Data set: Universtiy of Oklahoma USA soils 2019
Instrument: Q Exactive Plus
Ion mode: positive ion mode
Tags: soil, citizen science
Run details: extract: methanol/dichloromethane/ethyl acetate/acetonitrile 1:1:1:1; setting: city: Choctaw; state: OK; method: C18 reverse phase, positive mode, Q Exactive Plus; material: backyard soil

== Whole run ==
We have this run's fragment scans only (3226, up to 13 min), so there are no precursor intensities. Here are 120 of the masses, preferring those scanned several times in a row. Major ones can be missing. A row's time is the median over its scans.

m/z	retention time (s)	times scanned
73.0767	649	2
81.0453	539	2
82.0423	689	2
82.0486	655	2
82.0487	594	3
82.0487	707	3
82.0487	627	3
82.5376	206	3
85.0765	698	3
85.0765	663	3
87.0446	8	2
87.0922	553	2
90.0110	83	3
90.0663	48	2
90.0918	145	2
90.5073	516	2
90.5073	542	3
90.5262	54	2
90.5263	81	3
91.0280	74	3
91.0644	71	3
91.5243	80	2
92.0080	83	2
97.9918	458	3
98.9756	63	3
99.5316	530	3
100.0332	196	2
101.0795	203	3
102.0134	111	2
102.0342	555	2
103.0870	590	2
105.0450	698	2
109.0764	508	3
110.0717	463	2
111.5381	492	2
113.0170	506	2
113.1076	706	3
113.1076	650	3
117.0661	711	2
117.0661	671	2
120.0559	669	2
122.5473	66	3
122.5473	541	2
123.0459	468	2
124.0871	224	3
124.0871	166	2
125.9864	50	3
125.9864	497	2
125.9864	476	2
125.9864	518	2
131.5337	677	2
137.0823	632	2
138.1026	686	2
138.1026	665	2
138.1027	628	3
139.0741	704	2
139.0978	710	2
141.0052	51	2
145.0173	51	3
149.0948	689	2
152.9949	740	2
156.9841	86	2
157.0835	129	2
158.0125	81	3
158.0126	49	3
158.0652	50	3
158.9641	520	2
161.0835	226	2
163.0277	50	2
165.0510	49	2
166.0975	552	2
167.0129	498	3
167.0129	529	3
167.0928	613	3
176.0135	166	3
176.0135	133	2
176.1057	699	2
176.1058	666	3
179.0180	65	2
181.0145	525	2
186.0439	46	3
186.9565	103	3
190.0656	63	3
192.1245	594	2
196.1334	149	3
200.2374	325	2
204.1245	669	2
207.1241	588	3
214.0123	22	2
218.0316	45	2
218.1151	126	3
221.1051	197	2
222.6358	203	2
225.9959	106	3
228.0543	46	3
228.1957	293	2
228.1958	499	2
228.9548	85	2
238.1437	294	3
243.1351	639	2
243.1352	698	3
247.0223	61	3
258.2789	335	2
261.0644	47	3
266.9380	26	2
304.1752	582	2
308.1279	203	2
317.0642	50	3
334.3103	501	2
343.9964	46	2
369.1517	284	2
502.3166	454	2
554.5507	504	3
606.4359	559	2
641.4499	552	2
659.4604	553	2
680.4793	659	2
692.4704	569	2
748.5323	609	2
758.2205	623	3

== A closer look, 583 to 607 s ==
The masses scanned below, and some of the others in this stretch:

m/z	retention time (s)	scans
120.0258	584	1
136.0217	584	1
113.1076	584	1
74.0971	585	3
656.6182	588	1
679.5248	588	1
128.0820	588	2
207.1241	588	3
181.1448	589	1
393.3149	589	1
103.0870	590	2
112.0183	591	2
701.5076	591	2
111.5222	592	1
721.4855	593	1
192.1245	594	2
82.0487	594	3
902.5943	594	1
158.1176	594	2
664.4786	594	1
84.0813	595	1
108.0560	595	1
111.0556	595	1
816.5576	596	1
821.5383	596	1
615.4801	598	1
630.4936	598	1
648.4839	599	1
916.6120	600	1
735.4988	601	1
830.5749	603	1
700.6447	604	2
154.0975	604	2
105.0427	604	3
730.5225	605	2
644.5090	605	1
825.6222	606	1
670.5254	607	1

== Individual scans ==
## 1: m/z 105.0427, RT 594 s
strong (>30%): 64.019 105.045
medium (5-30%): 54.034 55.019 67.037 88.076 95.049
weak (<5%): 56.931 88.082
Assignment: Low-mass fragments fit 54.034 C3H4N+.

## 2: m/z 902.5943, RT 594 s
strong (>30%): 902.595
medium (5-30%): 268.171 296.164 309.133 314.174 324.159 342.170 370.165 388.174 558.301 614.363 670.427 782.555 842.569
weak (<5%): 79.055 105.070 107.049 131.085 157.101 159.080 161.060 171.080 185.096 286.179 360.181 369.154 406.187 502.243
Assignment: Low-mass fragments fit 157.101 C12H13+, 131.085 C10H11+, 105.070 C8H9+, 79.055 C6H7+.

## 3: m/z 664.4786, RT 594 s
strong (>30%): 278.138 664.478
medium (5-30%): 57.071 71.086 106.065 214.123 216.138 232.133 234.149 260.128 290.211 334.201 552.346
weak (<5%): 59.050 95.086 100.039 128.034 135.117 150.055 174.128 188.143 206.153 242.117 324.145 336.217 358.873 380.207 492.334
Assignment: Ranked ion formulas (unconfirmed): C38H66NO8+, score 0.66. Top candidate: [M+H]+ of C38H65NO8. Low-mass fragments fit 174.128 C12H16N+, 128.034 C5H6NO3+, 106.065 C7H8N+, 71.086 C5H11+, 57.071 C4H9+.

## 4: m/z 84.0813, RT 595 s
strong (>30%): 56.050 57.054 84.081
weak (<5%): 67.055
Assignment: Ion C5H10N+, likely [M+H]+ of C5H9N; structure open.

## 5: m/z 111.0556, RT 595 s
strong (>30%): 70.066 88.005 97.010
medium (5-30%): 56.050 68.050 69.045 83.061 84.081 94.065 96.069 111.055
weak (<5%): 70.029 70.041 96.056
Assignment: Ion formula probably C5H7N2O+. Another ion of the same compound would help confirm this.

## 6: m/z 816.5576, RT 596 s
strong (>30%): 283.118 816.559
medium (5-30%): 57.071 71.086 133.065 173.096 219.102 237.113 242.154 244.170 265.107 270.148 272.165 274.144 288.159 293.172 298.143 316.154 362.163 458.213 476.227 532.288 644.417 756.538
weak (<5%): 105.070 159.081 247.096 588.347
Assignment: Neutral losses: C2H4O2 to 756.538. Low-mass fragments fit 105.070 C8H9+, 71.086 C5H11+, 57.071 C4H9+.

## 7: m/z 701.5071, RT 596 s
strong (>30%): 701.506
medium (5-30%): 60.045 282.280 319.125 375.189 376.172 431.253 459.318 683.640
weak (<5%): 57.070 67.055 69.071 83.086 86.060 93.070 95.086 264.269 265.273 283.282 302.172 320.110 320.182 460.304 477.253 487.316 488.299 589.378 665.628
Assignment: Low-mass fragments fit 95.086 C7H11+, 69.071 C5H9+, 67.055 C5H7+, 60.045 C2H6NO+, 57.070 C4H9+.

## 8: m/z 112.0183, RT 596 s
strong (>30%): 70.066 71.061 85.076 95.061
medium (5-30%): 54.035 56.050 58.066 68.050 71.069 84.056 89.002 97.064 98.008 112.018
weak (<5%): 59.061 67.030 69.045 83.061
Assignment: Unknown.

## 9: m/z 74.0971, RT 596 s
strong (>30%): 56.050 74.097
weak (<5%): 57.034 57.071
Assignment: Ion formula probably C4H12N+.

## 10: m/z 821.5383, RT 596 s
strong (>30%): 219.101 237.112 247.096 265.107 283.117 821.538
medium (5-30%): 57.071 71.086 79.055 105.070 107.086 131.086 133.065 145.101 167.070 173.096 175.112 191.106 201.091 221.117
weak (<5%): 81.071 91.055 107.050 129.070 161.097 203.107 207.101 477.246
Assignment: Low-mass fragments fit 145.101 C11H13+, 107.086 C8H11+, 105.070 C8H9+, 71.086 C5H11+, 57.071 C4H9+.

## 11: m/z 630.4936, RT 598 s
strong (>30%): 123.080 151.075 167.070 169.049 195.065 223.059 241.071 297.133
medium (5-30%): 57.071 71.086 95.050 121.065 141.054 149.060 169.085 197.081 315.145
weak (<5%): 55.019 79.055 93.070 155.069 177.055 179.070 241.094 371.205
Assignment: Ion C35H68NO8+, likely [M+NH4]+ of C35H64O8; structure open. Confidence 0.79.

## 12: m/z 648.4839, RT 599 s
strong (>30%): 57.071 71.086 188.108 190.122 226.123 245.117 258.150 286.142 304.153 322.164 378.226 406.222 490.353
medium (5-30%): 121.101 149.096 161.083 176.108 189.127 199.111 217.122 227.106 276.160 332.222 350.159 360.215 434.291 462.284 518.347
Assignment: Ranked ion formulas (unconfirmed): C38H66NO7+, score 0.77. Top candidate: [M+H]+ of C38H65NO7. Low-mass fragments fit 121.101 C9H13+, 71.086 C5H11+, 57.071 C4H9+.

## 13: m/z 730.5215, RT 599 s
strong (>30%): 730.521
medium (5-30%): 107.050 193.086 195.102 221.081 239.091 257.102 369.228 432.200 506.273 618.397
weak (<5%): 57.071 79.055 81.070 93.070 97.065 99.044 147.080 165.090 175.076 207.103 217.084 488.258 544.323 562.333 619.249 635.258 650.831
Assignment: Low-mass fragments fit 107.050 C7H7O+, 93.070 C7H9+, 81.070 C6H9+, 79.055 C6H7+, 57.071 C4H9+.

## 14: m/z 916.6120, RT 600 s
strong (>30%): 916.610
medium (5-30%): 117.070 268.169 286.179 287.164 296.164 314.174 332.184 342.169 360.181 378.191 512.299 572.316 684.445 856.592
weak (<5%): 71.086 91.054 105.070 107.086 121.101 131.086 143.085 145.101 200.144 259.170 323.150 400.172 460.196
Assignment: Neutral losses: C2H4O2 to 856.592. Low-mass fragments fit 143.085 C11H11+, 117.070 C9H9+, 107.086 C8H11+, 91.054 C7H7+, 71.086 C5H11+.

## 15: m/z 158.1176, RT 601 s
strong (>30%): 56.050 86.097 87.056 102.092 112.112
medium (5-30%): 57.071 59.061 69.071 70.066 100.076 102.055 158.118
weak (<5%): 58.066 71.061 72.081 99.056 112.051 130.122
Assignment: Ion C8H16NO2+, likely [M+H]+ of C8H15NO2; structure open. Confidence 0.86.
Chance of each structure for C8H15NO2 [M+H]+:
  2-(ethenylamino)-4-methylpentanoic acid, C=CNC(CC(C)C)C(=O)O: 13%
  2-methyl-4-(2-methylpropyl)-1,3-oxazolidin-5-one, CC(C)CC1NC(C)OC1=O: 4%
  other: 83%

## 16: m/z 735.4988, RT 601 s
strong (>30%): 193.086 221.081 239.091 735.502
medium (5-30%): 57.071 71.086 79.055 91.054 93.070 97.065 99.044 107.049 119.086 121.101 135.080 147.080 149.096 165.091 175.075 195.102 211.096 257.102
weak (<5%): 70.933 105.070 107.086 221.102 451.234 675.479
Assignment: Ranked ion formulas (unconfirmed): C49H67O5+, score 0.31. Low-mass fragments fit 121.101 C9H13+, 93.070 C7H9+, 79.055 C6H7+, 71.086 C5H11+, 57.071 C4H9+.

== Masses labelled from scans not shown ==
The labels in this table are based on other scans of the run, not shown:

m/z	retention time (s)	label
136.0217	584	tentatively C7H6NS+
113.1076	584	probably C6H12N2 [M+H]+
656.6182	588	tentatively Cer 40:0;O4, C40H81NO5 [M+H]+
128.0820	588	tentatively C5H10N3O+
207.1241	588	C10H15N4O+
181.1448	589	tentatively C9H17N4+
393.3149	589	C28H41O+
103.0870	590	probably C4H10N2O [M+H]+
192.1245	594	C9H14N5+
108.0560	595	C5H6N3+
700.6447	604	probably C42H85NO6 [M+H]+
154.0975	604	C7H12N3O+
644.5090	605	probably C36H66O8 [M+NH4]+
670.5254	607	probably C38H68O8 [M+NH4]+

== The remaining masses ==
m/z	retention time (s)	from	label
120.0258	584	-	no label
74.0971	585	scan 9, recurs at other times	tentatively C4H12N+ (perhaps background, or a peak's tail)
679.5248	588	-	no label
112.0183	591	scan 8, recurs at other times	no label (perhaps background, or a peak's tail)
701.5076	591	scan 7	no label
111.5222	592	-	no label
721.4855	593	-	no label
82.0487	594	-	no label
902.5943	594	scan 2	no label
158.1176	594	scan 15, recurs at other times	probably C8H15NO2 [M+H]+ (perhaps background, or a peak's tail)
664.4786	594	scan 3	no label
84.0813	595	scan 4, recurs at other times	probably C5H9N [M+H]+ (perhaps background, or a peak's tail)
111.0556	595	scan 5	tentatively C5H7N2O+
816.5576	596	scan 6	no label
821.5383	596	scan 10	no label
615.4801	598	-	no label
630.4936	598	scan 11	probably C35H64O8 [M+NH4]+
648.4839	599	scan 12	no label
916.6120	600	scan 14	no label
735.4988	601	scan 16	no label
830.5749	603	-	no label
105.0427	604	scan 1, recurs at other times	no label (perhaps background, or a peak's tail)
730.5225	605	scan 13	no label
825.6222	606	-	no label